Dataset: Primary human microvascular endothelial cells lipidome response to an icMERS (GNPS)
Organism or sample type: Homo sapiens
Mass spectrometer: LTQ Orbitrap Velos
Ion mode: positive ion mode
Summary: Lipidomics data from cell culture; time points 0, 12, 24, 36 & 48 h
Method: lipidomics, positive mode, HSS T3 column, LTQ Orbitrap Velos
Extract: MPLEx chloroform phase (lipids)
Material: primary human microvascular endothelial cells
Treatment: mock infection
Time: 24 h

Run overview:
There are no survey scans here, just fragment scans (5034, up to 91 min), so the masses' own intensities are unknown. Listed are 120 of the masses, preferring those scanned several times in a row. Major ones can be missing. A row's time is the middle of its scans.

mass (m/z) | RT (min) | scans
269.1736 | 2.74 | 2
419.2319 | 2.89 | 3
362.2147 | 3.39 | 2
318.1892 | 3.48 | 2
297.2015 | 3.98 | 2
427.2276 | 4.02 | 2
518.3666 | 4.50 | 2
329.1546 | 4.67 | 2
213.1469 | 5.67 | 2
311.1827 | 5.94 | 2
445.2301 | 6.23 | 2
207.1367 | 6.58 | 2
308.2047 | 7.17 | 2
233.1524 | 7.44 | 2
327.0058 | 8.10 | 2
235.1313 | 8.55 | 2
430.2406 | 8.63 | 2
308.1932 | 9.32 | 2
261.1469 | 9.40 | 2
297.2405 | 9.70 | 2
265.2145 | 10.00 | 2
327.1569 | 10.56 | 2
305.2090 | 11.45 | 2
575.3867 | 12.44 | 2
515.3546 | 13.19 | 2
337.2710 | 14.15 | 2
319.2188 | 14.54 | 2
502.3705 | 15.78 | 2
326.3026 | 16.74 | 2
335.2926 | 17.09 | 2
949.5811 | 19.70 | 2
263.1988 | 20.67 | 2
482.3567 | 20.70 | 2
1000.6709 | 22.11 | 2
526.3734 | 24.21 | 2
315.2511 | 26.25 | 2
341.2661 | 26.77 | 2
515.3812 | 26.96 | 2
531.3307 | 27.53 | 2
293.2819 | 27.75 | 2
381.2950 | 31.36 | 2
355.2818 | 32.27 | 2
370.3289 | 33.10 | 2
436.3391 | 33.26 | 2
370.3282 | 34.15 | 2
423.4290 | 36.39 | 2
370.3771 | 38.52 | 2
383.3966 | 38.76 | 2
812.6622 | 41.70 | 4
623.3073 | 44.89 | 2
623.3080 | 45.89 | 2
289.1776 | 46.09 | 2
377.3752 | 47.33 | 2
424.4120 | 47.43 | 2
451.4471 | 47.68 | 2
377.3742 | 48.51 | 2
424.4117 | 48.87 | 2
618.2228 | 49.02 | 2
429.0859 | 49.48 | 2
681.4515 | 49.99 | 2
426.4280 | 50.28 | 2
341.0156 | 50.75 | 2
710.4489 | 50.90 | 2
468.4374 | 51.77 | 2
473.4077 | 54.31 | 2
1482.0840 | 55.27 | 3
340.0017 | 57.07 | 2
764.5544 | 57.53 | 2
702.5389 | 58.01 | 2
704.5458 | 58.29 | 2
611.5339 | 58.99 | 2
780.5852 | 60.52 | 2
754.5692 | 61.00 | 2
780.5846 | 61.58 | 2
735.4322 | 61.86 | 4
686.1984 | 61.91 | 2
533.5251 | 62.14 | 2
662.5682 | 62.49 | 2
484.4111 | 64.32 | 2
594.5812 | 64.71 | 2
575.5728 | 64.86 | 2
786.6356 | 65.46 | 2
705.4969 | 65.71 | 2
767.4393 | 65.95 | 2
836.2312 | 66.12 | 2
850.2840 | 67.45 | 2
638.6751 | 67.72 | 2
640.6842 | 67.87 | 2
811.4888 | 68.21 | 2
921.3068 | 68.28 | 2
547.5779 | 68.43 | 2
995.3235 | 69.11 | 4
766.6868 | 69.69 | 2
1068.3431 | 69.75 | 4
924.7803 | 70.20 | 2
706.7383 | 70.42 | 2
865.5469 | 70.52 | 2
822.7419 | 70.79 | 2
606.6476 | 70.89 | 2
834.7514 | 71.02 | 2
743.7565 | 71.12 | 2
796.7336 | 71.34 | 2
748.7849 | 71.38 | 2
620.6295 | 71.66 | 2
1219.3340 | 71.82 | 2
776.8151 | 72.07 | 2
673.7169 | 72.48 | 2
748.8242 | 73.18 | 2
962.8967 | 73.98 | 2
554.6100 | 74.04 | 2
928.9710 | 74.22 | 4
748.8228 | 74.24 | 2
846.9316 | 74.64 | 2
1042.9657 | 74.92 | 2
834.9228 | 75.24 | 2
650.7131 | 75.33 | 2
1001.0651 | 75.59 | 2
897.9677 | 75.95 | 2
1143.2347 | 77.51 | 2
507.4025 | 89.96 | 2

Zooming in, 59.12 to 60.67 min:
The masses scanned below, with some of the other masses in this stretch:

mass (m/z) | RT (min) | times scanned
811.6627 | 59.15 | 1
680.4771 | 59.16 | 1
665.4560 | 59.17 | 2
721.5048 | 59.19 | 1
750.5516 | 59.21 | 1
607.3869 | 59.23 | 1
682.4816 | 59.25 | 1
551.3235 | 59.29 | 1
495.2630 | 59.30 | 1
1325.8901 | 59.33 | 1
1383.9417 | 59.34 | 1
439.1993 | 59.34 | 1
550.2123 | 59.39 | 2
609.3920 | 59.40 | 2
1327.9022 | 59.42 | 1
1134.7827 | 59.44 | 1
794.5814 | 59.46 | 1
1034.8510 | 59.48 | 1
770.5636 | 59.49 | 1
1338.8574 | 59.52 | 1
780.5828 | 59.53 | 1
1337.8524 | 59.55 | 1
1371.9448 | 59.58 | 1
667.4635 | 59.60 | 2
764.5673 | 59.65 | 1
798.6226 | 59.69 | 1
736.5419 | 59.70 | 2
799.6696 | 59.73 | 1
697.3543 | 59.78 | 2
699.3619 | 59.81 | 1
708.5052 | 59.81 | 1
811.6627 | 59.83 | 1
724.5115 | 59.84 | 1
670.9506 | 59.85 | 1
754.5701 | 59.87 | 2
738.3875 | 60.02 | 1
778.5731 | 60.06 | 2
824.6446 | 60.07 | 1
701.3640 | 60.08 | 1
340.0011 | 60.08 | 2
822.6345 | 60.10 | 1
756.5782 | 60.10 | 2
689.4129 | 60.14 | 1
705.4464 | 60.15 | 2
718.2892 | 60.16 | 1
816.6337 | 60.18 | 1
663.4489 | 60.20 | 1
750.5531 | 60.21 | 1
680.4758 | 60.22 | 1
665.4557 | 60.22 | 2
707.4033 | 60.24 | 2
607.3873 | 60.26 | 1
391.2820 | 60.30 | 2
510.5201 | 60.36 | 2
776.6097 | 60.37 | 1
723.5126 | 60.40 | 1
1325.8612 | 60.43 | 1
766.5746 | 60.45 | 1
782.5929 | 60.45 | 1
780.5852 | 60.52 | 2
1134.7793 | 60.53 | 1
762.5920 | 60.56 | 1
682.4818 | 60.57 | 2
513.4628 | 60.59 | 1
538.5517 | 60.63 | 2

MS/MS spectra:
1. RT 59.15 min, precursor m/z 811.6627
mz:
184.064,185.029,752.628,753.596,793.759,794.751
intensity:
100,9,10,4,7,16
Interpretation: A weak lead: SM 42:3;O2, C47H91N2O6P, [M+H]+.
Annotated peaks: 752.628 C45H87NO5P+ (C2H5NO lost)

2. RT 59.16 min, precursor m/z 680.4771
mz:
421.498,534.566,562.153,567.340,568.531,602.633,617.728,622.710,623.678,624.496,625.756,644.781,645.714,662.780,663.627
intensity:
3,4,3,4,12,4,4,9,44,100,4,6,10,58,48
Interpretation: Tentative composition C42H67NO4P+. Another ion of the same compound would help confirm this.

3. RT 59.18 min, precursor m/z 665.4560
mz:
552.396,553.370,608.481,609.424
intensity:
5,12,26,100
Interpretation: Composition C42H64O4P+; not identified further. The selected precursor is its M+2 isotope peak.

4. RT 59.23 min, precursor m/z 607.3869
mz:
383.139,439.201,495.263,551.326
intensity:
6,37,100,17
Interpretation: C38H56O4P+; most likely C38H55O4P as [M+H]+. No structure assigned. Class: Organic phosphoric acids and derivatives.
Annotated peaks: 383.139 C22H24O4P+; 439.201 C26H32O4P+ (C12H24 lost); 495.263 C30H40O4P+ (C8H16 lost); 551.326 C34H48O4P+ (C4H8 lost)
Chance of each structure for C38H55O4P [M+H]+: 0.16 CC(C)(C)c1ccc(OP(=O)(Oc2ccc(C(C)(C)C)cc2C(C)(C)C)Oc2ccc(C(C)(C)C)cc2C(C)(C)C)cc1 (in silico); 0.04 (2-tert-butylphenyl) bis(2,4-ditert-butylphenyl) phosphate, CC(C)(C)c1ccc(OP(=O)(Oc2ccccc2C(C)(C)C)Oc2ccc(C(C)(C)C)cc2C(C)(C)C)c(C(C)(C)C)c1; 0.80 not listed

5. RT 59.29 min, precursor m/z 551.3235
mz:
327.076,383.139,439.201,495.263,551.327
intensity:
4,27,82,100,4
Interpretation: C34H48O4P+; most likely C34H47O4P as [M+H]+. No structure assigned.
Annotated peaks: 383.139 C22H24O4P+ (C12H24 lost); 439.201 C26H32O4P+ (C8H16 lost); 495.263 C30H40O4P+ (C4H8 lost); 551.327 C34H48O4P+ (precursor)
Chance of each structure for C34H47O4P [M+H]+: 0.28 bis(2,4-ditert-butylphenyl) phenyl phosphate, CC(C)(C)c1ccc(OP(=O)(Oc2ccccc2)Oc2ccc(C(C)(C)C)cc2C(C)(C)C)c(C(C)(C)C)c1; 0.03 CC(C)(C)c1ccc(OP(=O)(Oc2ccc(C(C)(C)C)cc2)Oc2ccc(C(C)(C)C)cc2C(C)(C)C)cc1 (in silico); 0.69 not listed

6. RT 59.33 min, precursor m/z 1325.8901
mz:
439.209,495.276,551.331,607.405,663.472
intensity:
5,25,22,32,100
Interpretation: Tentative composition C84H127O8P2+. Another ion of the same compound would help confirm this. Some main peaks are unassigned, so the spectrum may be mixed.

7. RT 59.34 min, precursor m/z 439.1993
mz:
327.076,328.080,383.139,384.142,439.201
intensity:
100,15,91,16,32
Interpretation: C26H32O4P+; most likely C26H31O4P as [M+H]+. No structure assigned.
Annotated peaks: 327.076 C18H16O4P+ (C8H16 lost); 383.139 C22H24O4P+ (C4H8 lost); 439.201 C26H32O4P+ (precursor)

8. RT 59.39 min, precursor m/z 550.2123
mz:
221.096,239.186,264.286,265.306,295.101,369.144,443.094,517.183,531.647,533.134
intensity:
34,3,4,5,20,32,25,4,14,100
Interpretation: Reads as siloxane background ion. This scan alone may not settle the call.

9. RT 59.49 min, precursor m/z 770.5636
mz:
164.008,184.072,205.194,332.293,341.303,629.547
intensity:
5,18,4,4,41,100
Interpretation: Composition C43H81NO8P+; not identified further. Class: Glycerophospholipids.
Annotated peaks: 184.072 C5H15NO4P+; 341.303 C21H41O3+; 629.547 C41H73O4+ (C2H8NO4P lost)

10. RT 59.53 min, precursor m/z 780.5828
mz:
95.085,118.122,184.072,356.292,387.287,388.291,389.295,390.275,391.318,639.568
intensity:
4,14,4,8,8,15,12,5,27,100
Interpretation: C45H83NO7P+; most likely C45H82NO7P as [M+H]+. No structure assigned. Class: Glycerophospholipids.
Annotated peaks: 118.122 C6H16NO+; 356.292 C24H38NO+; 387.287 C25H39O3+; 390.275 C20H41NO4P+; 391.318 C25H43O3+; 639.568 C43H75O3+ (C2H8NO4P lost)

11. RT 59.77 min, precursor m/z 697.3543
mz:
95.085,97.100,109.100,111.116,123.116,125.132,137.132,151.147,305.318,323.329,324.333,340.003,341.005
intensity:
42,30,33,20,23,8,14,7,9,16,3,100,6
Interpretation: Candidate ion formulas, none certain: C39H53O11+ 0.45. Fragments with one fitting formula: 151.147 C11H19+, 137.132 C10H17+, 125.132 C9H17+, 123.116 C9H15+, 111.116 C8H15+, 109.100 C8H13+, 97.100 C7H13+, 95.085 C7H11+.

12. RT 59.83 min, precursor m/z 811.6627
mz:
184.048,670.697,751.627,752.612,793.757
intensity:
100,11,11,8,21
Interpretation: C47H92N2O6P+; most likely C47H91N2O6P as [M+H]+. No structure assigned. This scan alone may not settle the call.

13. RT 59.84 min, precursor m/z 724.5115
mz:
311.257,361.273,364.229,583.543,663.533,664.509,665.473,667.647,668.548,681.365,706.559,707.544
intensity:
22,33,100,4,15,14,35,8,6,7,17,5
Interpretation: Candidate ion formulas, none certain: C44H70NO7+ 0.13.

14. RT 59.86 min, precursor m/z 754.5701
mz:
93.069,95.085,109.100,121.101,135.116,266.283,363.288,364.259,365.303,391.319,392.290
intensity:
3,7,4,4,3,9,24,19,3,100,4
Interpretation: Composition C43H81NO7P+; not identified further.
Annotated peaks: 95.085 C7H11+; 266.283 C18H36N+; 363.288 C23H39O3+; 364.259 C18H39NO4P+; 391.319 C25H43O3+

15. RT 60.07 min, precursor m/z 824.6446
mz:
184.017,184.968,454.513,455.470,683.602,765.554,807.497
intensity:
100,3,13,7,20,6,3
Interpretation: Tentative composition C48H91NO7P+.

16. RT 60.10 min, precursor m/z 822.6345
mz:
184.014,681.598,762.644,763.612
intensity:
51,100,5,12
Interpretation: Tentative composition C48H89NO7P+. This scan alone may not settle the call.

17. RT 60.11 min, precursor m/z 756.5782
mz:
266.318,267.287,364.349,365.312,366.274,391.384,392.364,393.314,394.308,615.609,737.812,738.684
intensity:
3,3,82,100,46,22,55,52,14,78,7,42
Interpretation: Tentative composition C43H81NO7P+. The selected precursor is its M+2 isotope peak.

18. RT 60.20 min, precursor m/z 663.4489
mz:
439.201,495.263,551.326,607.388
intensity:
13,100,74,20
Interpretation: Likely Tris(2,4-di-tert-butylphenyl)phosphate, CC(C)(C)c1ccc(OP(=O)(Oc2ccc(C(C)(C)C)cc2C(C)(C)C)Oc2ccc(C(C)(C)C)cc2C(C)(C)C)c(C(C)(C)C)c1 or a close isomer (C42H63O4P, [M+H]+).
Annotated peaks: 439.201 C26H32O4P+; 495.263 C30H40O4P+ (C12H24 lost); 551.326 C34H48O4P+ (C8H16 lost); 607.388 C38H56O4P+ (C4H8 lost)
Chance of each structure for C42H63O4P [M+H]+: 0.40 Tris(2,4-di-tert-butylphenyl)phosphate, CC(C)(C)c1ccc(OP(=O)(Oc2ccc(C(C)(C)C)cc2C(C)(C)C)Oc2ccc(C(C)(C)C)cc2C(C)(C)C)c(C(C)(C)C)c1; 0.04 tris(3,5-ditert-butylphenyl) phosphate, CC(C)(C)c1cc(OP(=O)(Oc2cc(C(C)(C)C)cc(C(C)(C)C)c2)Oc2cc(C(C)(C)C)cc(C(C)(C)C)c2)cc(C(C)(C)C)c1; 0.56 not listed

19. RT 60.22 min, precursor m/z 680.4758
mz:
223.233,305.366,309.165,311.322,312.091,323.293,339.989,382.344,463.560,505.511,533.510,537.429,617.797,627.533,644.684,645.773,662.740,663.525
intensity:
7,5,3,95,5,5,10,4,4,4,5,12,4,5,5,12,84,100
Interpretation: Composition C42H67NO4P+; not identified further. Another ion of the same compound would help confirm this. Some main peaks are unassigned, so the spectrum may be mixed.

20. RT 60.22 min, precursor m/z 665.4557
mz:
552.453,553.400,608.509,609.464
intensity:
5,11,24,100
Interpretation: Composition C42H64O4P+; not identified further. The selected precursor is its M+2 isotope peak.

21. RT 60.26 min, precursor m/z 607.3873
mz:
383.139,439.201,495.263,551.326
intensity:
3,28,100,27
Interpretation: C38H56O4P+; most likely C38H55O4P as [M+H]+. No structure assigned. Class: Organic phosphoric acids and derivatives.
Annotated peaks: 439.201 C26H32O4P+ (C12H24 lost); 495.263 C30H40O4P+ (C8H16 lost); 551.326 C34H48O4P+ (C4H8 lost)
Chance of each structure for C38H55O4P [M+H]+: 0.16 CC(C)(C)c1ccc(OP(=O)(Oc2ccc(C(C)(C)C)cc2C(C)(C)C)Oc2ccc(C(C)(C)C)cc2C(C)(C)C)cc1 (in silico); 0.04 (2-tert-butylphenyl) bis(2,4-ditert-butylphenyl) phosphate, CC(C)(C)c1ccc(OP(=O)(Oc2ccccc2C(C)(C)C)Oc2ccc(C(C)(C)C)cc2C(C)(C)C)c(C(C)(C)C)c1; 0.80 not listed

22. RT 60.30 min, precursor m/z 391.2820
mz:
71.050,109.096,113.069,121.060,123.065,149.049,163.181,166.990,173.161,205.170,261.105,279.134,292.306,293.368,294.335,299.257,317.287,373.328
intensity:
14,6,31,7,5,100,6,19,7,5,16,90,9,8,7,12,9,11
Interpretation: Composition C24H39O4+; not identified further. This scan alone may not settle the call. Some main peaks are unassigned, so the spectrum may be mixed.

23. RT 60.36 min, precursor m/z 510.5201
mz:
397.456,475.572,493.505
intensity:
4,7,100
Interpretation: Tentative composition C33H68NO2+. This scan alone may not settle the call. Some main peaks are unassigned, so the spectrum may be mixed.

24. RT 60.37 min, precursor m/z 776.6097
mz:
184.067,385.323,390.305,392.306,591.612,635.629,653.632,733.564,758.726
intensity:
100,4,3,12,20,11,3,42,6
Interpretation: Tentative composition C43H87NO8P+. This scan alone may not settle the call. Some main peaks are unassigned, so the spectrum may be mixed.

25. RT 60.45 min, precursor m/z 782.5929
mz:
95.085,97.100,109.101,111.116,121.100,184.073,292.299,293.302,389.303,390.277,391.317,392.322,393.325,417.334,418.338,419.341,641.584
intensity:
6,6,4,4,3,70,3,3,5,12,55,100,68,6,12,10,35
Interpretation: Tentative composition C45H83NO7P+. The selected precursor is its M+2 isotope peak.

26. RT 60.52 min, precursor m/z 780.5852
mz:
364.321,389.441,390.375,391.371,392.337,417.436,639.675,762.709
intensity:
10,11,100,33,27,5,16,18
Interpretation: Tentative composition C45H83NO7P+. This scan alone may not settle the call.

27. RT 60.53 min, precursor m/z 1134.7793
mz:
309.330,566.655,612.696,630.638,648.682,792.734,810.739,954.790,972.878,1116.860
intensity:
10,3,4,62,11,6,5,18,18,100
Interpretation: Tentative composition C60H112NO18+. This scan alone may not settle the call. Some main peaks are unassigned, so the spectrum may be mixed.

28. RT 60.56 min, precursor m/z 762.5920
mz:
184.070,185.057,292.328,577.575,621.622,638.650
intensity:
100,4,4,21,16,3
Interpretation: Tentative composition C42H85NO8P+. This scan alone may not settle the call.

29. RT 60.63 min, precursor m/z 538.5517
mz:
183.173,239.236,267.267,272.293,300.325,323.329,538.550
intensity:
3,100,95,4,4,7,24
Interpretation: Composition C35H72NO2+; not identified further.
Annotated peaks: 239.236 C16H31O+; 267.267 C18H35O+; 300.325 C19H42NO+; 323.329 C22H43O+; 538.550 C35H72NO2+ (precursor)

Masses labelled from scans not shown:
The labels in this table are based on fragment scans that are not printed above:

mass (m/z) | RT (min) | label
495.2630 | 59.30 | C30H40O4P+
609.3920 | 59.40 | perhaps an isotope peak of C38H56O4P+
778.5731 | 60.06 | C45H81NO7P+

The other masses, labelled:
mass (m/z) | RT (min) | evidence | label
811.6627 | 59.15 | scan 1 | tentatively SM 42:3;O2, C47H91N2O6P [M+H]+
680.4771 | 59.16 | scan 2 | tentatively C42H67NO4P+
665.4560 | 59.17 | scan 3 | perhaps an isotope peak of C42H64O4P+
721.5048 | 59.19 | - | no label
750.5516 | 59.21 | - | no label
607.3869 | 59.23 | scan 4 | probably C38H55O4P [M+H]+
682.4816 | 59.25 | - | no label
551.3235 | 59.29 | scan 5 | probably C34H47O4P [M+H]+
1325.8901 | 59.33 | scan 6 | tentatively C84H127O8P2+ (the spectrum may be mixed)
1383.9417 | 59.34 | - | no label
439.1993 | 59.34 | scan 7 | probably C26H31O4P [M+H]+
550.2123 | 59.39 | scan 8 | probably a siloxane background ion
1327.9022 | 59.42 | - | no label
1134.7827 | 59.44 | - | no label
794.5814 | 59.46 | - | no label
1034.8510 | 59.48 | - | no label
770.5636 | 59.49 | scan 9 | C43H81NO8P+
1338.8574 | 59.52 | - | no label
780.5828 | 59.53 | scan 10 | probably C45H82NO7P [M+H]+
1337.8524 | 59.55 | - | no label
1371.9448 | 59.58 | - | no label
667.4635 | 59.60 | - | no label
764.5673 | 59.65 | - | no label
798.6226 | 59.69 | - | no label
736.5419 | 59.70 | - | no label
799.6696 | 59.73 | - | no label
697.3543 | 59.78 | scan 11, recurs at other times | no label (perhaps background, or a peak's tail)
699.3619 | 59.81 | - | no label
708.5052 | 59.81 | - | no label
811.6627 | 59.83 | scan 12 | probably C47H91N2O6P [M+H]+
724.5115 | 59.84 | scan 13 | no label
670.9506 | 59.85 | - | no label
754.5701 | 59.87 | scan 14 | C43H81NO7P+
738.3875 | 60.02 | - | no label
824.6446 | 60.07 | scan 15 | tentatively C48H91NO7P+
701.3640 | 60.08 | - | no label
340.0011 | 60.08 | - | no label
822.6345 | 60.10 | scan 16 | tentatively C48H89NO7P+
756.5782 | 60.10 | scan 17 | perhaps an isotope peak of C43H81NO7P+
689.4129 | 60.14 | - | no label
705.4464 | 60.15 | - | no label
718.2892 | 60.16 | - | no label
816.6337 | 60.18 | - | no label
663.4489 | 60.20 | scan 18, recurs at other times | likely Tris(2,4-di-tert-butylphenyl)phosphate or an isomer, C42H63O4P [M+H]+, usually a lab contaminant (perhaps background, or a peak's tail)
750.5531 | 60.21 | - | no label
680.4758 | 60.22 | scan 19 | probably C42H67NO4P+ (the spectrum may be mixed)
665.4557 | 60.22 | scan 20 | perhaps an isotope peak of C42H64O4P+
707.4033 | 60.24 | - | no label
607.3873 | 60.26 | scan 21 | probably C38H55O4P [M+H]+
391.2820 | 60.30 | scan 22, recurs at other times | probably C24H39O4+ (the spectrum may be mixed) (perhaps background, or a peak's tail)
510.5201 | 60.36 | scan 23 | tentatively C33H68NO2+ (the spectrum may be mixed)
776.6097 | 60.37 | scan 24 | tentatively C43H87NO8P+ (the spectrum may be mixed)
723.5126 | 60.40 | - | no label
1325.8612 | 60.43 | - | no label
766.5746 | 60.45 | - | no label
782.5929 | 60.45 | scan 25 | perhaps an isotope peak of C45H83NO7P+
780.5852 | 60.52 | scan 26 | tentatively C45H83NO7P+
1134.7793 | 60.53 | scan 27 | tentatively C60H112NO18+ (the spectrum may be mixed)
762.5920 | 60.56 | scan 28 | tentatively C42H85NO8P+
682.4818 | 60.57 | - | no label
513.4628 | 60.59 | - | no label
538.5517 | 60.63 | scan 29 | C35H72NO2+